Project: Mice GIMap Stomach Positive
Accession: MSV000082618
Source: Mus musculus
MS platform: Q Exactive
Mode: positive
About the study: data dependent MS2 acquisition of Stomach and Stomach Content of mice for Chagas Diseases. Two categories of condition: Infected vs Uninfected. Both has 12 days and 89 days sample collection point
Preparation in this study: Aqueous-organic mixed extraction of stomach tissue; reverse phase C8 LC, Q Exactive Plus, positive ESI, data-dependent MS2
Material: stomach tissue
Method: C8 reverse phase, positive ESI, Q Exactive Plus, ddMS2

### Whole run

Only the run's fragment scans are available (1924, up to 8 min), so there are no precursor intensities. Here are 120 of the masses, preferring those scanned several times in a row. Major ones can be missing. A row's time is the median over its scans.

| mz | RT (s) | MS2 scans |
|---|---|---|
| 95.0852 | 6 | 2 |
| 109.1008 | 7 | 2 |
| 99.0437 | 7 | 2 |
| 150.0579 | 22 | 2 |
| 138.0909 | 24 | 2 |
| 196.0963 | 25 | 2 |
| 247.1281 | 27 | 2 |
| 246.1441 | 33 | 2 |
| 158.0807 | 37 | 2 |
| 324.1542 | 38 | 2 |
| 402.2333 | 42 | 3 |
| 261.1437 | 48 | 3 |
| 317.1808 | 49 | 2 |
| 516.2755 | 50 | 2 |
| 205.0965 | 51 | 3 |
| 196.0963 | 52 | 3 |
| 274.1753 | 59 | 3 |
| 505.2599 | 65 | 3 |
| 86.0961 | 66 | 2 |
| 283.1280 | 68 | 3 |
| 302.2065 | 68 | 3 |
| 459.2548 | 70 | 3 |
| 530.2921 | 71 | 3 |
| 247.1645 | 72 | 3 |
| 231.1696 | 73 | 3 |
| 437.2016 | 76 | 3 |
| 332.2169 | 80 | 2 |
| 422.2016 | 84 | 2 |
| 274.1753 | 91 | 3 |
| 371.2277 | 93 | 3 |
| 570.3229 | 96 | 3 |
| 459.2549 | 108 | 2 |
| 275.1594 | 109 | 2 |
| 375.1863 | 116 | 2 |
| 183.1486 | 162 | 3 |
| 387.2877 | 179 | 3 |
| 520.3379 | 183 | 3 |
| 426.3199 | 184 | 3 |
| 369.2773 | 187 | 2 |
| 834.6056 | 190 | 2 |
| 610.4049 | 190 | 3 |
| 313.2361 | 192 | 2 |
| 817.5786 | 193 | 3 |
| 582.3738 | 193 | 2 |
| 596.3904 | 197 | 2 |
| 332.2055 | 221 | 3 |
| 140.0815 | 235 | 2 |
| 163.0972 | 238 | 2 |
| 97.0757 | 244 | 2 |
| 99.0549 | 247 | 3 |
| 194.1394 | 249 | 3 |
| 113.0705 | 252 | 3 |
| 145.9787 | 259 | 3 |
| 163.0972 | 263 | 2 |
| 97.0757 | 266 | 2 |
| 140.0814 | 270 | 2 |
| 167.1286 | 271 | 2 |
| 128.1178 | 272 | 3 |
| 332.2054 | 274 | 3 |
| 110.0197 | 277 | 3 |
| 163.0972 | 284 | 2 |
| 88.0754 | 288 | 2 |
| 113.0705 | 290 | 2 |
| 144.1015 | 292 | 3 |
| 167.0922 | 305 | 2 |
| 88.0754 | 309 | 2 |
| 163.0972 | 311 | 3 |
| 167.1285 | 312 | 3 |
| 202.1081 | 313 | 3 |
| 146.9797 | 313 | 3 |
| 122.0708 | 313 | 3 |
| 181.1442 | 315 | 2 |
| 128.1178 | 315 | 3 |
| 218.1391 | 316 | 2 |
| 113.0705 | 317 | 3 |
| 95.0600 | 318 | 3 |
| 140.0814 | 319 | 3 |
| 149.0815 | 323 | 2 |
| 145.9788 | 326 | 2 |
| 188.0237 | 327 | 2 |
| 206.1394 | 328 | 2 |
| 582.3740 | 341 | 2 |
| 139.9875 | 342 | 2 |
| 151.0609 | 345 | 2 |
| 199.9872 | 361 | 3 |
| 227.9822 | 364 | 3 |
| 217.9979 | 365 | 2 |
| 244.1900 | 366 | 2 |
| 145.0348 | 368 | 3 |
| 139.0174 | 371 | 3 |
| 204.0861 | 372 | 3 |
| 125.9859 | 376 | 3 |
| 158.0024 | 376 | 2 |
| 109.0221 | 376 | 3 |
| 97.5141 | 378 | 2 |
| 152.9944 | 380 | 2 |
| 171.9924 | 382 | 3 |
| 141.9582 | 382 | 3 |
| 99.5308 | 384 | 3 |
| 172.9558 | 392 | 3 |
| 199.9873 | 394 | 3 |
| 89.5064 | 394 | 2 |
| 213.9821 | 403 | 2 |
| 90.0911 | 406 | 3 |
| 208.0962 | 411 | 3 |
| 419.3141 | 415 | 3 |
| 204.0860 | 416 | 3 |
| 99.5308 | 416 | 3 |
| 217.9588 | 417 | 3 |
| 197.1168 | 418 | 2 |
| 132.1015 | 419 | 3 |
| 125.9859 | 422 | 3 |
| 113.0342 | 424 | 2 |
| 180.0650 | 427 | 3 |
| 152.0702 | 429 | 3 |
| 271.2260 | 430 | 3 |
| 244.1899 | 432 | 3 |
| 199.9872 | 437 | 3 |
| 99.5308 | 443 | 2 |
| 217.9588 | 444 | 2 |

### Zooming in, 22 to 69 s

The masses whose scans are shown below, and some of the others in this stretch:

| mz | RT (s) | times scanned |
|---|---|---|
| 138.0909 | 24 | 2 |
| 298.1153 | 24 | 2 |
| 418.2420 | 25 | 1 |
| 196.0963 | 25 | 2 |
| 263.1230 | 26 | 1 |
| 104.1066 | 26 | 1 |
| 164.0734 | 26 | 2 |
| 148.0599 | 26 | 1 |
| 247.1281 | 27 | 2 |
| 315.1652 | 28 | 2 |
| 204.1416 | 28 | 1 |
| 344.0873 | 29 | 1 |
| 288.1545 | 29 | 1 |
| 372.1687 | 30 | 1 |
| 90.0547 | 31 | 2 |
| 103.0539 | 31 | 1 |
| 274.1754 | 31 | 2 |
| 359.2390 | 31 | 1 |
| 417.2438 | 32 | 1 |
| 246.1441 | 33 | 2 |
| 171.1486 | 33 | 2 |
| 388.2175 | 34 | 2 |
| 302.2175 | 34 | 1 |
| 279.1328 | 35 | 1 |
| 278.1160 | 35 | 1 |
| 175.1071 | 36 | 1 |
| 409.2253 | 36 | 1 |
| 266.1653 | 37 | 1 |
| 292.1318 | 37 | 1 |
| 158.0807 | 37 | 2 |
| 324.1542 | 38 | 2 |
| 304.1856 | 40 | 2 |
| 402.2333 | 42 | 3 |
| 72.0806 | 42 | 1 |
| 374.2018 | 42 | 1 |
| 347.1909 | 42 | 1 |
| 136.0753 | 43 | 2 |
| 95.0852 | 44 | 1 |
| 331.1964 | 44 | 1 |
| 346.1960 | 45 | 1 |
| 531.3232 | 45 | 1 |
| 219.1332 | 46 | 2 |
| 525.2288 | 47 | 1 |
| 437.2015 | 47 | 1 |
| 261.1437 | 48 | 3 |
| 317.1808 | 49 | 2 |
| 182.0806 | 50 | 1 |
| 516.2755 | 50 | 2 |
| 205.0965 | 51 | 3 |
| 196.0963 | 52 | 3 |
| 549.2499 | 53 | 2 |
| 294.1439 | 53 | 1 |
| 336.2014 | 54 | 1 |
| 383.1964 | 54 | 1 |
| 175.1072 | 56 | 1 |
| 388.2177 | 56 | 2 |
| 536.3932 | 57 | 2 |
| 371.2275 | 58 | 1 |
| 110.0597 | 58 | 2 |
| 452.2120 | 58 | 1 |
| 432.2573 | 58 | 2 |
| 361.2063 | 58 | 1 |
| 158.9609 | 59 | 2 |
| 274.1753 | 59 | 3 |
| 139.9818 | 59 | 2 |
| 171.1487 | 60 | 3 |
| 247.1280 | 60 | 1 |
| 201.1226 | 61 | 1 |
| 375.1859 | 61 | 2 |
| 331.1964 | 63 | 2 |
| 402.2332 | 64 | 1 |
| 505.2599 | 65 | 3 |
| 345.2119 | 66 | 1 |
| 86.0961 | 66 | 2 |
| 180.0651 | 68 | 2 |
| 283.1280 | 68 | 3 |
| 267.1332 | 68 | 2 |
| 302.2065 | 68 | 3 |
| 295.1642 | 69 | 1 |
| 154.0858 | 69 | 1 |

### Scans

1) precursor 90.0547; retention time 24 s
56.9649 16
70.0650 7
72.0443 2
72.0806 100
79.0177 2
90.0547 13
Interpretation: The ion is C3H8NO2+. Some main peaks are unassigned, so the spectrum may be mixed.

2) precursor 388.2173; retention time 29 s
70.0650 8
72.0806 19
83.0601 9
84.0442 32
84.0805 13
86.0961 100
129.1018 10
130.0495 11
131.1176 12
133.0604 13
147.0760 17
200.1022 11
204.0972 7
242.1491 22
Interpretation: [M+H]+ of C16H29N5O6; a weak lead is Leu-Gln-Gln, CC(C)CC(N)C(=O)NC(CCC(N)=O)C(=O)NC(CCC(N)=O)C(=O)O or something close to it. Confidence 0.52. Likely class: Polypeptides.
Annotated peaks: 242.1491 = C11H20N3O3+ | 204.0972 = C7H14N3O4+ | 200.1022 = C8H14N3O3+ | 147.0760 = C5H11N2O3+ | 133.0604 = C4H9N2O3+ | 131.1176 = C6H15N2O+ | 130.0495 = C5H8NO3+ | 129.1018 = C6H13N2O+ | 86.0961 = C5H12N+ | 84.0805 = C5H10N+ | 84.0442 = C4H6NO+ | 83.0601 = C4H7N2+ | 72.0806 = C4H10N+ | 70.0650 = C4H8N+
Structure candidates for C16H29N5O6 [M+H]+, most likely first: Leu-Gln-Gln, CC(C)CC(N)C(=O)NC(CCC(N)=O)C(=O)NC(CCC(N)=O)C(=O)O, p=17% | something else, p=83%

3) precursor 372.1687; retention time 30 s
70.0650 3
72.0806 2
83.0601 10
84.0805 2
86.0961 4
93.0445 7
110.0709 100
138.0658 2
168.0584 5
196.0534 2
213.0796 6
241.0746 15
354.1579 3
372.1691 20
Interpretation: Likely formula C15H25N5O4S ([M+H]+, ion C15H26N5O4S+). Confidence 0.99.
Annotated peaks: 372.1691 = C15H26N5O4S+ precursor | 241.0746 = C9H13N4O2S+ | 213.0796 = C8H13N4OS+ | 168.0584 = C7H10N3S+ | 110.0709 = C5H8N3+ | 93.0445 = C5H5N2+ | 83.0601 = C4H7N2+
Structure candidates for C15H25N5O4S [M+H]+, most likely first: CCC(C)C(NC(=O)C(CS)NC(=O)C(N)Cc1cnc[nH]1)C(=O)O, p=18% | CC(C)CC(NC(=O)C(CS)NC(=O)C(N)Cc1cnc[nH]1)C(=O)O, p=5% | something else, p=77%

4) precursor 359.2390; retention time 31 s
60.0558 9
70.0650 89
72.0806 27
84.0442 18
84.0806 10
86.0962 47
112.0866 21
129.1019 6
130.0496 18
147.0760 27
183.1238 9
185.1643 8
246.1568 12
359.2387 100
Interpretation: Likely formula C15H30N6O4 ([M+H]+, ion C15H31N6O4+). Confidence 0.91.
Annotated peaks: 359.2387 = C15H31N6O4+ precursor | 185.1643 = C10H21N2O+ | 183.1238 = C8H15N4O+ | 147.0760 = C5H11N2O3+ | 130.0496 = C5H8NO3+ | 129.1019 = C6H13N2O+ | 112.0866 = C5H10N3+ | 86.0962 = C5H12N+ | 84.0806 = C5H10N+ | 84.0442 = C4H6NO+ | 72.0806 = C4H10N+ | 70.0650 = C4H8N+
Structure candidates for C15H30N6O4 [M+H]+, most likely first: Arg-Leu-Ala, CC(C)CC(NC(=O)C(N)CCCN=C(N)N)C(=O)NC(C)C(=O)O, p=16% | Arg-Ile-Ala, CCC(C)C(NC(=O)C(N)CCCN=C(N)N)C(=O)NC(C)C(=O)O, p=9% | something else, p=75%

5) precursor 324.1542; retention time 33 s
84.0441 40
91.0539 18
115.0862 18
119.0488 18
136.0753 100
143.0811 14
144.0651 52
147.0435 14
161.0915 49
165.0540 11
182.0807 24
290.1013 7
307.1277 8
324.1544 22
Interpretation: Likely formula C15H21N3O5 ([M+H]+, ion C15H22N3O5+). Confidence 0.97.
Annotated peaks: 324.1544 = C15H22N3O5+ precursor | 307.1277 = C15H19N2O5+ (loss of NH3) | 182.0807 = C9H12NO3+ | 165.0540 = C9H9O3+ | 161.0915 = C6H13N2O3+ | 147.0435 = C9H7O2+ | 144.0651 = C6H10NO3+ | 143.0811 = C6H11N2O2+ | 136.0753 = C8H10NO+ | 119.0488 = C8H7O+ | 115.0862 = C5H11N2O+ | 91.0539 = C7H7+ | 84.0441 = C4H6NO+
Structure candidates for C15H21N3O5 [M+H]+, most likely first: COC(=O)C(CCC(N)=O)NC(=O)C(N)Cc1ccc(O)cc1 (in silico), p=9% | Ala-Ala-Tyr, CC(N)C(=O)NC(C)C(=O)NC(Cc1ccc(O)cc1)C(=O)O, p=8% | something else, p=83%

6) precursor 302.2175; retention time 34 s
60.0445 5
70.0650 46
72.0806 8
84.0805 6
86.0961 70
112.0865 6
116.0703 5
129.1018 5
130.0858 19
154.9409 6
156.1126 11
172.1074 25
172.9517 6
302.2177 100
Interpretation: Likely formula C13H27N5O3 ([M+H]+, ion C13H28N5O3+). Confidence 0.95. Likely class: Carboxylic acids and derivatives.
Annotated peaks: 302.2177 = C13H28N5O3+ precursor | 172.1074 = C7H14N3O2+ | 156.1126 = C7H14N3O+ | 130.0858 = C6H12NO2+ | 129.1018 = C6H13N2O+ | 116.0703 = C5H10NO2+ | 112.0865 = C5H10N3+ | 86.0961 = C5H12N+ | 84.0805 = C5H10N+ | 72.0806 = C4H10N+ | 70.0650 = C4H8N+ | 60.0445 = C2H6NO+

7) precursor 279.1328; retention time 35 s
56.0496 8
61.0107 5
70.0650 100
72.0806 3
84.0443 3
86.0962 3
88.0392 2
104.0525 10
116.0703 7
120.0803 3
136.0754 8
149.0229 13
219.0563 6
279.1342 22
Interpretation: Likely formula C14H18N2O4 ([M+H]+, ion C14H19N2O4+). Confidence 0.95. Likely class: Carboxylic acids and derivatives.
Annotated peaks: 279.1342 = C14H19N2O4+ precursor | 149.0229 = C8H5O3+ | 136.0754 = C8H10NO+ | 116.0703 = C5H10NO2+ | 70.0650 = C4H8N+ | 56.0496 = C3H6N+
Structure candidates for C14H18N2O4 [M+H]+, most likely first: prolyltyrosine, O=C(O)C(Cc1ccc(O)cc1)NC(=O)C1CCCN1, p=49% | O=CN(C1CCCN1)C(Cc1ccc(O)cc1)C(=O)O, p=3% | something else, p=48%

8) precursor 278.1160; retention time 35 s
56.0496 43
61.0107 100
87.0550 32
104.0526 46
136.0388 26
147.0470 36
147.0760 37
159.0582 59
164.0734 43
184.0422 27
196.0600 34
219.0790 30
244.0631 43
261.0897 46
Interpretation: Likely formula C10H19N3O4S ([M+H]+, ion C10H20N3O4S+). Confidence 1.00. Likely class: Carboxylic acids and derivatives.
Annotated peaks: 261.0897 = C10H17N2O4S+ (loss of NH3) | 219.0790 = C8H15N2O3S+ (loss of C2H5NO) | 184.0422 = C8H10NO2S+ | 164.0734 = C6H14NO2S+ | 159.0582 = C6H11N2OS+ | 147.0760 = C5H11N2O3+ | 147.0470 = C6H11O2S+ | 136.0388 = C7H6NO2+ | 104.0526 = C4H10NS+ | 87.0550 = C3H7N2O+ | 61.0107 = C2H5S+ | 56.0496 = C3H6N+
Structure candidates for C10H19N3O4S [M+H]+, most likely first: COC(=O)C(CCSC)NC(=O)C(N)CC(N)=O (in silico), p=23% | something else, p=77%

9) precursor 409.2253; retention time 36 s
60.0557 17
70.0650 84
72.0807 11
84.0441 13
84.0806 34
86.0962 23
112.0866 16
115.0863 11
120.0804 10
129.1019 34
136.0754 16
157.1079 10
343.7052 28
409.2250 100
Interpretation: Fragments with one fitting formula: 157.1079 C6H13N4O+, 136.0754 C8H10NO+, 129.1019 C6H13N2O+, 120.0804 C8H10N+, 115.0863 C5H11N2O+, 112.0866 C5H10N3+, 86.0962 C5H12N+, 84.0806 C5H10N+, 84.0441 C4H6NO+, 72.0807 C4H10N+, 70.0650 C4H8N+. Possible markers: 136.0754 (tyrosine immonium), 86.0962 (leucine or isoleucine immonium), 84.0806 (lysine or pipecolate immonium). Tentative formulas, best first: C20H33N4O3S+ 0.23.

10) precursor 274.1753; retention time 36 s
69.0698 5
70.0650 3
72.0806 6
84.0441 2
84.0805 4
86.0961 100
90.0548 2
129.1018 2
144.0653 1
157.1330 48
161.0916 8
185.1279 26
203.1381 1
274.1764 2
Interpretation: Likely formula C12H23N3O4 ([M+H]+, ion C12H24N3O4+). Confidence 0.99.
Annotated peaks: 274.1764 = C12H24N3O4+ precursor | 185.1279 = C9H17N2O2+ (loss of C3H7NO2) | 161.0916 = C6H13N2O3+ | 157.1330 = C8H17N2O+ | 86.0961 = C5H12N+ | 84.0805 = C5H10N+ | 72.0806 = C4H10N+ | 69.0698 = C5H9+
Structure candidates for C12H23N3O4 [M+H]+, most likely first: Ile-Ala-Ala, CCC(C)C(N)C(=O)NC(C)C(=O)NC(C)C(=O)O, p=13% | Leu-Ala-Ala, CC(C)CC(N)C(=O)NC(C)C(=O)NC(C)C(=O)O, p=7% | Ala-Ile-Ala, CCC(C)C(NC(=O)C(C)N)C(=O)NC(C)C(=O)O, p=5% | Ala-Leu-Ala, CC(C)CC(NC(=O)C(C)N)C(=O)NC(C)C(=O)O, p=3% | something else, p=72%

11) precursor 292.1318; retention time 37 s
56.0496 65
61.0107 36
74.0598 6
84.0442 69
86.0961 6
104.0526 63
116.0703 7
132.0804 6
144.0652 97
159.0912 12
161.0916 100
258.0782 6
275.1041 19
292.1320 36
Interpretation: Tentative composition C11H22N3O4S+. This ion alone may not settle the call. Confidence 0.81.
Annotated peaks: 292.1320 = C11H22N3O4S+ precursor | 161.0916 = C6H13N2O3+ | 159.0912 = C10H11N2+ | 144.0652 = C6H10NO3+ | 132.0804 = C9H10N+ | 116.0703 = C5H10NO2+ | 104.0526 = C4H10NS+ | 86.0961 = C5H12N+ | 84.0442 = C4H6NO+ | 74.0598 = C3H8NO+ | 61.0107 = C2H5S+ | 56.0496 = C3H6N+

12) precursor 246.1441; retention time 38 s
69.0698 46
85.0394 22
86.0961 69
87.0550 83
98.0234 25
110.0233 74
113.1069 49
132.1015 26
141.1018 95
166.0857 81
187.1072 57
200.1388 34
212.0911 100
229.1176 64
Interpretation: Likely formula C10H19N3O4 ([M+H]+, ion C10H20N3O4+). Confidence 1.00. Likely class: Carboxylic acids and derivatives.
Annotated peaks: 229.1176 = C10H17N2O4+ (loss of NH3) | 200.1388 = C9H18N3O2+ (loss of CH2O2) | 187.1072 = C8H15N2O3+ (loss of C2H5NO) | 166.0857 = C9H12NO2+ | 141.1018 = C7H13N2O+ | 132.1015 = C6H14NO2+ | 113.1069 = C6H13N2+ | 110.0233 = C5H4NO2+ | 98.0234 = C4H4NO2+ | 87.0550 = C3H7N2O+ | 86.0961 = C5H12N+ | 85.0394 = C3H5N2O+ | 69.0698 = C5H9+
Structure candidates for C10H19N3O4 [M+H]+, most likely first: Asparaginyl-Isoleucine, CCC(C)C(NC(=O)C(N)CC(N)=O)C(=O)O, p=18% | Asn-Leu, CC(C)CC(NC(=O)C(N)CC(N)=O)C(=O)O, p=4% | something else, p=78%

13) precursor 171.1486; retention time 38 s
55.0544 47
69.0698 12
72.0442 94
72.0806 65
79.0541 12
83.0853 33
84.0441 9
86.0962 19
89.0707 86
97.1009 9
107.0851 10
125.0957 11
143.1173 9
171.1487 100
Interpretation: Likely formula C9H18N2O ([M+H]+, ion C9H19N2O+). Confidence 0.87.
Annotated peaks: 171.1487 = C9H19N2O+ precursor | 143.1173 = C7H15N2O+ (loss of C2H4) | 125.0957 = C8H13O+ (loss of CH6N2) | 107.0851 = C8H11+ | 97.1009 = C7H13+ (loss of C2H6N2O) | 89.0707 = C3H9N2O+ (loss of C6H10) | 86.0962 = C5H12N+ (loss of C4H7NO) | 84.0441 = C4H6NO+ (loss of C5H13N) | 83.0853 = C6H11+ (loss of C3H8N2O) | 79.0541 = C6H7+ | 72.0806 = C4H10N+ (loss of C5H9NO) | 72.0442 = C3H6NO+ (loss of C6H13N) | 69.0698 = C5H9+ | 55.0544 = C4H7+
Structure candidates for C9H18N2O [M+H]+, most likely first: 3-Cyclohexyl-1,1-dimethylurea, CN(C)C(=O)NC1CCCCC1, p=15% | [(E)-hex-2-enyl] N,N-dimethylcarbamimidate, CCCC=CCOC(=N)N(C)C, p=4% | something else, p=81%

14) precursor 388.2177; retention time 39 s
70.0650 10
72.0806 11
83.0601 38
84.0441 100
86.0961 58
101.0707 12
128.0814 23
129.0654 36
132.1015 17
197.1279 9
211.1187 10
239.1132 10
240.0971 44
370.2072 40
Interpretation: Likely formula C16H29N5O6 ([M+H]+, ion C16H30N5O6+). Confidence 0.98.
Annotated peaks: 370.2072 = C16H28N5O5+ (loss of H2O) | 240.0971 = C10H14N3O4+ | 239.1132 = C10H15N4O3+ | 211.1187 = C9H15N4O2+ | 197.1279 = C10H17N2O2+ | 132.1015 = C6H14NO2+ | 129.0654 = C5H9N2O2+ | 128.0814 = C5H10N3O+ | 101.0707 = C4H9N2O+ | 86.0961 = C5H12N+ | 84.0441 = C4H6NO+ | 83.0601 = C4H7N2+ | 72.0806 = C4H10N+ | 70.0650 = C4H8N+
Structure candidates for C16H29N5O6 [M+H]+, most likely first: Gln-Gln-Leu, CC(C)CC(NC(=O)C(CCC(N)=O)NC(=O)C(N)CCC(N)=O)C(=O)O, p=28% | Gln-Gln-Ile, CCC(C)C(NC(=O)C(CCC(N)=O)NC(=O)C(N)CCC(N)=O)C(=O)O, p=15% | something else, p=57%

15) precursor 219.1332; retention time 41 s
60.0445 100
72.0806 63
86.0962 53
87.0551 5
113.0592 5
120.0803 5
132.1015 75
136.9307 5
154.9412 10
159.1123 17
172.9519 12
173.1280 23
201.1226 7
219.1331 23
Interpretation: Likely formula C9H18N2O4 ([M+H]+, ion C9H19N2O4+). Confidence 0.99. Likely class: Carboxylic acids and derivatives.
Annotated peaks: 219.1331 = C9H19N2O4+ precursor | 201.1226 = C9H17N2O3+ (loss of H2O) | 173.1280 = C8H17N2O2+ (loss of CH2O2) | 159.1123 = C7H15N2O2+ (loss of C2H4O2) | 132.1015 = C6H14NO2+ (loss of C3H5NO2) | 120.0803 = C8H10N+ | 113.0592 = C6H9O2+ | 87.0551 = C3H7N2O+ | 86.0962 = C5H12N+ | 72.0806 = C4H10N+ | 60.0445 = C2H6NO+

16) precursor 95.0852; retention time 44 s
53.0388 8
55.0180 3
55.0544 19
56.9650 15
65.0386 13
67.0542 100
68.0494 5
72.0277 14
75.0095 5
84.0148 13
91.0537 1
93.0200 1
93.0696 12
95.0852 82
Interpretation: Tentative composition C7H11+. A better scan would help confirm this. Confidence 0.89.
Annotated peaks: 95.0852 = C7H11+ precursor | 67.0542 = C5H7+ (loss of C2H4) | 65.0386 = C5H5+ (loss of C2H6) | 55.0544 = C4H7+ (loss of C3H4) | 53.0388 = C4H5+ (loss of C3H6)

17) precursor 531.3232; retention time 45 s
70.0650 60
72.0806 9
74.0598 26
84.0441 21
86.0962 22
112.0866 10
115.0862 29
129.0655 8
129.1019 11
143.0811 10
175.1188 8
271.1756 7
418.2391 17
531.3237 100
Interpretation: Likely formula C22H42N8O7 ([M+H]+, ion C22H43N8O7+). Confidence 0.91.
Annotated peaks: 531.3237 = C22H43N8O7+ precursor | 418.2391 = C16H32N7O6+ | 271.1756 = C12H23N4O3+ | 175.1188 = C6H15N4O2+ | 143.0811 = C6H11N2O2+ | 129.1019 = C6H13N2O+ | 129.0655 = C5H9N2O2+ | 115.0862 = C5H11N2O+ | 112.0866 = C5H10N3+ | 86.0962 = C5H12N+ | 84.0441 = C4H6NO+ | 74.0598 = C3H8NO+ | 72.0806 = C4H10N+ | 70.0650 = C4H8N+
Structure candidates for C22H42N8O7 [M+H]+, most likely first: CC(C)CC(NC(=O)C(CCCNC(=N)N)NC(=O)C(NC(=O)C(C)NC(=O)C(C)N)C(C)O)C(=O)O (in silico), p=8% | CCC(C)C(NC(=O)C(CCCNC(=N)N)NC(=O)C(NC(=O)C(C)NC(=O)C(C)N)C(C)O)C(=O)O (in silico), p=4% | something else, p=88%

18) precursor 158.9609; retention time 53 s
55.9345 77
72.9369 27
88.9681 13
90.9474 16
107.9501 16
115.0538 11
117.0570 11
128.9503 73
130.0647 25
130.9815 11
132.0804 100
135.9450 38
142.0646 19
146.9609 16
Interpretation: Reads as inorganic or metal-containing ion. Confidence 0.80.

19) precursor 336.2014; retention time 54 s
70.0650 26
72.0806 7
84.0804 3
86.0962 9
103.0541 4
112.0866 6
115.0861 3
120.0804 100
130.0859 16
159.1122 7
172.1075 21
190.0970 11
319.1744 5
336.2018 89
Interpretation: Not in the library, but it fragments like 2-(2-amino-3-phenylpropanamido)-5-carbamimidamidopentanoic acid (NC(N)=NCCCC(NC(=O)C(N)Cc1ccccc1)C(=O)O) offset by +14.0157 = +CH2. That gives C16H25N5O3 ([M+H]+). Suggests one more CH2 (methylated form or homolog). The scaffold is a hypothesis.
Annotated peaks: 336.2018 = C16H26N5O3+ precursor | 190.0970 = C10H12N3O+ | 172.1075 = C7H14N3O2+ | 130.0859 = C6H12NO2+ | 120.0804 = C8H10N+ | 115.0861 = C5H11N2O+ | 112.0866 = C5H10N3+ | 103.0541 = C8H7+ | 86.0962 = C5H12N+ | 84.0804 = C5H10N+ | 72.0806 = C4H10N+ | 70.0650 = C4H8N+

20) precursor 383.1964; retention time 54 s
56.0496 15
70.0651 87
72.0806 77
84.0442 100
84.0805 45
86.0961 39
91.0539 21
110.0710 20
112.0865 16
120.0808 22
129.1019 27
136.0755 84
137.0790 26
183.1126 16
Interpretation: Fragments with one fitting formula: 136.0755 C8H10NO+, 129.1019 C6H13N2O+, 120.0808 C8H10N+, 112.0865 C5H10N3+, 110.0710 C5H8N3+, 91.0539 C7H7+, 86.0961 C5H12N+, 84.0805 C5H10N+, 84.0442 C4H6NO+, 72.0806 C4H10N+, 70.0651 C4H8N+, 56.0496 C3H6N+. Possible markers: 136.0755 (tyrosine immonium), 120.0808 (phenylalanine immonium), 110.0710 (histidine immonium).

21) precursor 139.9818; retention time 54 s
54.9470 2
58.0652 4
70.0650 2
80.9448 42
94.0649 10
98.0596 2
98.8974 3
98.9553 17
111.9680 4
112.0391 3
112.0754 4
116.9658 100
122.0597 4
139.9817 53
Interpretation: Reads as inorganic or metal-containing ion. Confidence 0.80.

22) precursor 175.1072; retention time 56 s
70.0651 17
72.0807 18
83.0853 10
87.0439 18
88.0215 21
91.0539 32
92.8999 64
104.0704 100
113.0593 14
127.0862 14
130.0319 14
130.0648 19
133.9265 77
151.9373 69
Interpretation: Tentative composition C7H15N2O3+. Some main peaks are unassigned, so the spectrum may be mixed.

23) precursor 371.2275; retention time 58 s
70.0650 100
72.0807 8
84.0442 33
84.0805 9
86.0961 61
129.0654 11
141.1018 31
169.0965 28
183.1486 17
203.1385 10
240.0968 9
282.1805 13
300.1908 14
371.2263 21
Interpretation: Likely formula C17H30N4O5 ([M+H]+, ion C17H31N4O5+). Confidence 0.98. Likely class: Polypeptides.
Annotated peaks: 371.2263 = C17H31N4O5+ precursor | 300.1908 = C14H26N3O4+ (loss of C3H5NO) | 282.1805 = C14H24N3O3+ (loss of C3H7NO2) | 240.0968 = C10H14N3O4+ | 203.1385 = C9H19N2O3+ | 183.1486 = C10H19N2O+ | 169.0965 = C8H13N2O2+ | 141.1018 = C7H13N2O+ | 129.0654 = C5H9N2O2+ | 86.0961 = C5H12N+ | 84.0805 = C5H10N+ | 84.0442 = C4H6NO+ | 72.0807 = C4H10N+ | 70.0650 = C4H8N+
Structure candidates for C17H30N4O5 [M+H]+, most likely first: CCC(C)C(NC(=O)C1CCCN1C(=O)C(C)N)C(=O)NC(C)C(=O)O (in silico), p=19% | something else, p=81%

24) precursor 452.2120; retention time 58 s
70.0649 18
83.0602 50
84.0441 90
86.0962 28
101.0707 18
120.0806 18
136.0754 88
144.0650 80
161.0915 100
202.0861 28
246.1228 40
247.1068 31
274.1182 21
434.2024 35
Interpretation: Likely formula C20H29N5O7 ([M+H]+, ion C20H30N5O7+). Confidence 0.99. Likely class: Polypeptides.
Annotated peaks: 434.2024 = C20H28N5O6+ (loss of H2O) | 274.1182 = C14H16N3O3+ | 247.1068 = C13H15N2O3+ | 246.1228 = C13H16N3O2+ | 202.0861 = C12H12NO2+ | 161.0915 = C6H13N2O3+ | 144.0650 = C6H10NO3+ | 136.0754 = C8H10NO+ | 120.0806 = C8H10N+ | 101.0707 = C4H9N2O+ | 86.0962 = C5H12N+ | 84.0441 = C4H6NO+ | 83.0602 = C4H7N2+ | 70.0649 = C4H8N+
Structure candidates for C20H29N5O7 [M+H]+, most likely first: COC(=O)C(CCC(N)=O)NC(=O)C(Cc1ccc(O)cc1)NC(=O)C(N)CCC(N)=O (in silico), p=23% | something else, p=77%

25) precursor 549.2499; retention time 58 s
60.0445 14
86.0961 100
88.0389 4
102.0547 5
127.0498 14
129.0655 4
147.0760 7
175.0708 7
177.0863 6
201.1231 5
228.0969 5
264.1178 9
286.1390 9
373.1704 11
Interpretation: Likely formula C21H36N6O11 ([M+H]+, ion C21H37N6O11+). Confidence 0.99.
Annotated peaks: 286.1390 = C12H20N3O5+ | 264.1178 = C9H18N3O6+ | 228.0969 = C9H14N3O4+ | 201.1231 = C9H17N2O3+ | 177.0863 = C6H13N2O4+ | 175.0708 = C6H11N2O4+ | 147.0760 = C5H11N2O3+ | 129.0655 = C5H9N2O2+ | 127.0498 = C5H7N2O2+ | 102.0547 = C4H8NO2+ | 88.0389 = C3H6NO2+ | 86.0961 = C5H12N+ | 60.0445 = C2H6NO+

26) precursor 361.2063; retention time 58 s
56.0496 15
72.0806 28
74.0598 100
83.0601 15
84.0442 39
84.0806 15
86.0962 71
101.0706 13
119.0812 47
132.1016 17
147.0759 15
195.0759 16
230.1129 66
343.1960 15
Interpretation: Likely formula C15H28N4O6 ([M+H]+, ion C15H29N4O6+). Confidence 0.99.
Annotated peaks: 343.1960 = C15H27N4O5+ (loss of H2O) | 230.1129 = C9H16N3O4+ | 195.0759 = C9H11N2O3+ | 147.0759 = C5H11N2O3+ | 132.1016 = C6H14NO2+ | 119.0812 = C4H11N2O2+ | 101.0706 = C4H9N2O+ | 86.0962 = C5H12N+ | 84.0806 = C5H10N+ | 84.0442 = C4H6NO+ | 83.0601 = C4H7N2+ | 74.0598 = C3H8NO+ | 72.0806 = C4H10N+ | 56.0496 = C3H6N+
Structure candidates for C15H28N4O6 [M+H]+, most likely first: Thr-Gln-Leu, CC(C)CC(NC(=O)C(CCC(N)=O)NC(=O)C(N)C(C)O)C(=O)O, p=17% | Thr-Gln-Ile, CCC(C)C(NC(=O)C(CCC(N)=O)NC(=O)C(N)C(C)O)C(=O)O, p=9% | something else, p=74%

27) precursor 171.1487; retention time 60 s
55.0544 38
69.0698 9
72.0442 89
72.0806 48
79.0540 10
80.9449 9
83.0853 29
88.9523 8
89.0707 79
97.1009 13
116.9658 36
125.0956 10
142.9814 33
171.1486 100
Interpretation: Likely formula C9H18N2O ([M+H]+, ion C9H19N2O+). Confidence 0.89.
Annotated peaks: 171.1486 = C9H19N2O+ precursor | 125.0956 = C8H13O+ (loss of CH6N2) | 97.1009 = C7H13+ (loss of C2H6N2O) | 89.0707 = C3H9N2O+ (loss of C6H10) | 83.0853 = C6H11+ (loss of C3H8N2O) | 79.0540 = C6H7+ | 72.0806 = C4H10N+ (loss of C5H9NO) | 72.0442 = C3H6NO+ (loss of C6H13N) | 69.0698 = C5H9+ | 55.0544 = C4H7+
Structure candidates for C9H18N2O [M+H]+, most likely first: 3-Cyclohexyl-1,1-dimethylurea, CN(C)C(=O)NC1CCCCC1, p=10% | [(E)-hex-2-enyl] N,N-dimethylcarbamimidate, CCCC=CCOC(=N)N(C)C, p=5% | something else, p=85%

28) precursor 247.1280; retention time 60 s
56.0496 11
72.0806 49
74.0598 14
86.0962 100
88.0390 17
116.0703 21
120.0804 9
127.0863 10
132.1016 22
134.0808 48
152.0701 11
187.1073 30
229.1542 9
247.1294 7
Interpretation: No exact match. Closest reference: gamma-Glutamyl-2-aminobutyric acid, CCC(NC(=O)CCC(N)C(=O)O)C(=O)O ([M+H]+ 233.1132), shifted by +14.0157 (+CH2). Likely C10H18N2O5, observed as [M+H]+. The formula is firmer than the structure.
Annotated peaks: 247.1294 = C10H19N2O5+ precursor | 187.1073 = C8H15N2O3+ (loss of C2H4O2) | 134.0808 = C5H12NO3+ | 132.1016 = C6H14NO2+ | 116.0703 = C5H10NO2+ | 88.0390 = C3H6NO2+ | 86.0962 = C5H12N+ | 74.0598 = C3H8NO+ | 72.0806 = C4H10N+

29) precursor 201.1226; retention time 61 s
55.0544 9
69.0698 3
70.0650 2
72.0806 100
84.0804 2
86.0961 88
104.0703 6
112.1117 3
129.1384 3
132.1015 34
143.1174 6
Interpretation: The ion is C9H17N2O3+. Confidence 0.99.
Annotated peaks: 143.1174 = C7H15N2O+ (loss of C2H2O2) | 132.1015 = C6H14NO2+ (loss of C3H3NO) | 104.0703 = C4H10NO2+ (loss of C5H7NO) | 86.0961 = C5H12N+ | 72.0806 = C4H10N+ | 55.0544 = C4H7+

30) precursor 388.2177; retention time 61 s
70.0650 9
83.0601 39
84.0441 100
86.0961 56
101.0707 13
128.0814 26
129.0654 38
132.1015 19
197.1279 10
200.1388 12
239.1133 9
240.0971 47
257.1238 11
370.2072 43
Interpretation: Likely formula C16H29N5O6 ([M+H]+, ion C16H30N5O6+). Confidence 0.98.
Annotated peaks: 370.2072 = C16H28N5O5+ (loss of H2O) | 257.1238 = C10H17N4O4+ | 240.0971 = C10H14N3O4+ | 239.1133 = C10H15N4O3+ | 200.1388 = C9H18N3O2+ | 197.1279 = C10H17N2O2+ | 132.1015 = C6H14NO2+ | 129.0654 = C5H9N2O2+ | 128.0814 = C5H10N3O+ | 101.0707 = C4H9N2O+ | 86.0961 = C5H12N+ | 84.0441 = C4H6NO+ | 83.0601 = C4H7N2+ | 70.0650 = C4H8N+
Structure candidates for C16H29N5O6 [M+H]+, most likely first: Gln-Gln-Leu, CC(C)CC(NC(=O)C(CCC(N)=O)NC(=O)C(N)CCC(N)=O)C(=O)O, p=28% | Gln-Gln-Ile, CCC(C)C(NC(=O)C(CCC(N)=O)NC(=O)C(N)CCC(N)=O)C(=O)O, p=15% | something else, p=57%

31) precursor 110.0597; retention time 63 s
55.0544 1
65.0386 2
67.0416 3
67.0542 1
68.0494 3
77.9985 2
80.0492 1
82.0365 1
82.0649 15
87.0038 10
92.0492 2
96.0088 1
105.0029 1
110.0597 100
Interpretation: Tentative composition C6H8NO+. Confidence 0.89.
Annotated peaks: 110.0597 = C6H8NO+ precursor | 92.0492 = C6H6N+ (loss of H2O) | 82.0649 = C5H8N+ (loss of CO) | 80.0492 = C5H6N+ (loss of CH2O) | 68.0494 = C4H6N+ (loss of C2H2O) | 67.0542 = C5H7+ (loss of HNCO) | 65.0386 = C5H5+ (loss of CH3NO) | 55.0544 = C4H7+ (loss of C2HNO)

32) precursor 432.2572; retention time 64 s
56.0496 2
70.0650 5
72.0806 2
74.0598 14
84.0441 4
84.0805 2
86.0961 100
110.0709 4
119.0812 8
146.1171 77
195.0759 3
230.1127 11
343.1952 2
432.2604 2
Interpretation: Fragments with one fitting formula: 146.1171 C7H16NO2+, 119.0812 C4H11N2O2+, 86.0961 C5H12N+, 74.0598 C3H8NO+. Possible markers: 86.0961 (leucine or isoleucine immonium).

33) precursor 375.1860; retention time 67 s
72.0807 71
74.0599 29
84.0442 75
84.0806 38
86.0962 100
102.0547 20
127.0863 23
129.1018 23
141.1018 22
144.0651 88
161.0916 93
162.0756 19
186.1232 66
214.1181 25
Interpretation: Likely formula C15H26N4O7 ([M+H]+, ion C15H27N4O7+). Confidence 0.71.
Annotated peaks: 214.1181 = C9H16N3O3+ | 186.1232 = C8H16N3O2+ | 162.0756 = C6H12NO4+ | 161.0916 = C6H13N2O3+ | 144.0651 = C6H10NO3+ | 141.1018 = C7H13N2O+ | 129.1018 = C6H13N2O+ | 127.0863 = C6H11N2O+ | 102.0547 = C4H8NO2+ | 86.0962 = C5H12N+ | 84.0806 = C5H10N+ | 84.0442 = C4H6NO+ | 74.0599 = C3H8NO+ | 72.0807 = C4H10N+
Structure candidates for C15H26N4O7 [M+H]+, most likely first: Asn-Ile-Glu, CCC(C)C(NC(=O)C(N)CC(N)=O)C(=O)NC(CCC(=O)O)C(=O)O, p=10% | Leu-Asp-Gln, CC(C)CC(N)C(=O)NC(CC(=O)O)C(=O)NC(CCC(N)=O)C(=O)O, p=5% | Asp-Ile-Gln, CCC(C)C(NC(=O)C(N)CC(=O)O)C(=O)NC(CCC(N)=O)C(=O)O, p=5% | COC(=O)C(CCC(N)=O)NC(=O)C(NC(=O)C(N)CC(=O)O)C(C)C (in silico), p=3% | something else, p=77%

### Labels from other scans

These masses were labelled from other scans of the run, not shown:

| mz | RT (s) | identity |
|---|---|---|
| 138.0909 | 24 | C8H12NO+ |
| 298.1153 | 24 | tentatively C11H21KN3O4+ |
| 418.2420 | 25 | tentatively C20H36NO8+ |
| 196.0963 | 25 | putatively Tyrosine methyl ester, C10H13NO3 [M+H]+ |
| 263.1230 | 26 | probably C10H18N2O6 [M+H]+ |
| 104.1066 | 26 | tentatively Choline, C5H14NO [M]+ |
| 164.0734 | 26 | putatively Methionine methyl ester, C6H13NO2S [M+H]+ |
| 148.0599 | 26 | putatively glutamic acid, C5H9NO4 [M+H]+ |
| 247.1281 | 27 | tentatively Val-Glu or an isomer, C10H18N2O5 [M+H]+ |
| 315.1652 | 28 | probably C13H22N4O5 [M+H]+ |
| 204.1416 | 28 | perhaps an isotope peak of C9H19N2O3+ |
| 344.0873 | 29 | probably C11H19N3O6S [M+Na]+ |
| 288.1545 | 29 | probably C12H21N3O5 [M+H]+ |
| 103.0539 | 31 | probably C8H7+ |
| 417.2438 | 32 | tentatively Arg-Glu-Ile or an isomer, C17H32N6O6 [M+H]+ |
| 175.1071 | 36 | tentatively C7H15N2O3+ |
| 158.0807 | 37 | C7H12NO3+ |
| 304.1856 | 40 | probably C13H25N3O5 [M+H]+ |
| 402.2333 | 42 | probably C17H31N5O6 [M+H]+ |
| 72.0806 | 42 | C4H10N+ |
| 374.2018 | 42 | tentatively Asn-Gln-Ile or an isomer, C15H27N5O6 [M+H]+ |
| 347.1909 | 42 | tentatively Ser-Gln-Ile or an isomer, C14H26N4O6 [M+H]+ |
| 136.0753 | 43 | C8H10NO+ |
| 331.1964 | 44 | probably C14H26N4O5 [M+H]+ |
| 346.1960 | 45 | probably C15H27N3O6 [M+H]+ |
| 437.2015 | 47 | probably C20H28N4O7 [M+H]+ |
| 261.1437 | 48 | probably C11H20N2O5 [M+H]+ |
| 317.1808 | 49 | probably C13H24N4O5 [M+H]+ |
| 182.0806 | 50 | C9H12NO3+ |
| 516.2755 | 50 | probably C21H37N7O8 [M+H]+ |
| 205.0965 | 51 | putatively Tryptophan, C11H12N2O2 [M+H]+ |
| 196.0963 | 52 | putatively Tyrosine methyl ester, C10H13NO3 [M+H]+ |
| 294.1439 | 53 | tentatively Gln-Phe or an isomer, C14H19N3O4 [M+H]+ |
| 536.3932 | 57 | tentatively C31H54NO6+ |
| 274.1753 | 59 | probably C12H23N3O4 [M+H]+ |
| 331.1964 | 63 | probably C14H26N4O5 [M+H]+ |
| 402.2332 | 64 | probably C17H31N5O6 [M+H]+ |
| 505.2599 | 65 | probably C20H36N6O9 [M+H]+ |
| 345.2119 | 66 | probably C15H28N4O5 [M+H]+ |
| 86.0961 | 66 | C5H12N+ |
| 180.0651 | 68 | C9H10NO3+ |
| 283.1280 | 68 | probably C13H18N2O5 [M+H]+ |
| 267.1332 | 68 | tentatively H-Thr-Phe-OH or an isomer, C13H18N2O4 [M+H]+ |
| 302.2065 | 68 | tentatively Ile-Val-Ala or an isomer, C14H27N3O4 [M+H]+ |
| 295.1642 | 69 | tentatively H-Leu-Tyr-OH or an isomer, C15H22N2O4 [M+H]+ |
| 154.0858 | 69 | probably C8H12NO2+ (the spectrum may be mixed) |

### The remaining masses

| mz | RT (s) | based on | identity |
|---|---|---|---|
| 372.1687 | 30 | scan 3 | probably C15H25N5O4S [M+H]+ |
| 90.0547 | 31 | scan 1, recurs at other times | probably C3H8NO2+ (the spectrum may be mixed) (perhaps background, or a peak's tail) |
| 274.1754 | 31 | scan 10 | probably C12H23N3O4 [M+H]+ |
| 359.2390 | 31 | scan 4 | probably C15H30N6O4 [M+H]+ |
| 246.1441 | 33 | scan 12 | probably C10H19N3O4 [M+H]+ |
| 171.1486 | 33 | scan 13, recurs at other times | probably C9H18N2O [M+H]+ (perhaps background, or a peak's tail) |
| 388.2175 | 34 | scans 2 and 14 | tentatively Leu-Gln-Gln or an isomer, C16H29N5O6 [M+H]+ |
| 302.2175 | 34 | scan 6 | probably C13H27N5O3 [M+H]+ |
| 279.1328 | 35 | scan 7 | probably C14H18N2O4 [M+H]+ |
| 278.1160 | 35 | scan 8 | probably C10H19N3O4S [M+H]+ |
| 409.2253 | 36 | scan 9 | unknown |
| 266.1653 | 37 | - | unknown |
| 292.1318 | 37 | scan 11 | tentatively C11H22N3O4S+ |
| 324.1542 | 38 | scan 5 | probably C15H21N3O5 [M+H]+ |
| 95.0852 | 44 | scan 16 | tentatively C7H11+ |
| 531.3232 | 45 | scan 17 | probably C22H42N8O7 [M+H]+ |
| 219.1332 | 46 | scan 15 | probably C9H18N2O4 [M+H]+ |
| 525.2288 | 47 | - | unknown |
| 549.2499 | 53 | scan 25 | probably C21H36N6O11 [M+H]+ |
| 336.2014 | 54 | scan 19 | probably C16H25N5O3 [M+H]+ |
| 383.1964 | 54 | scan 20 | unknown |
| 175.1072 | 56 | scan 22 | tentatively C7H15N2O3+ (the spectrum may be mixed) |
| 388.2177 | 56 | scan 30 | probably C16H29N5O6 [M+H]+ |
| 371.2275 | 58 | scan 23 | probably C17H30N4O5 [M+H]+ |
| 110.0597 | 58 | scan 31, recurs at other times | tentatively C6H8NO+ (perhaps background, or a peak's tail) |
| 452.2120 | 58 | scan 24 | probably C20H29N5O7 [M+H]+ |
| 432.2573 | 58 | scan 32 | unknown |
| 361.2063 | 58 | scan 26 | probably C15H28N4O6 [M+H]+ |
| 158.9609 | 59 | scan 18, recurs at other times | probably an inorganic or metal-containing ion (perhaps background, or a peak's tail) |
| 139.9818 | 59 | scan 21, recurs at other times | probably an inorganic or metal-containing ion (perhaps background, or a peak's tail) |
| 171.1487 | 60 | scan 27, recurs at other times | probably C9H18N2O [M+H]+ (perhaps background, or a peak's tail) |
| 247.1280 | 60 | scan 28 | probably C10H18N2O5 [M+H]+ |
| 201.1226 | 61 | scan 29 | C9H17N2O3+ |
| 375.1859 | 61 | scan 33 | probably C15H26N4O7 [M+H]+ |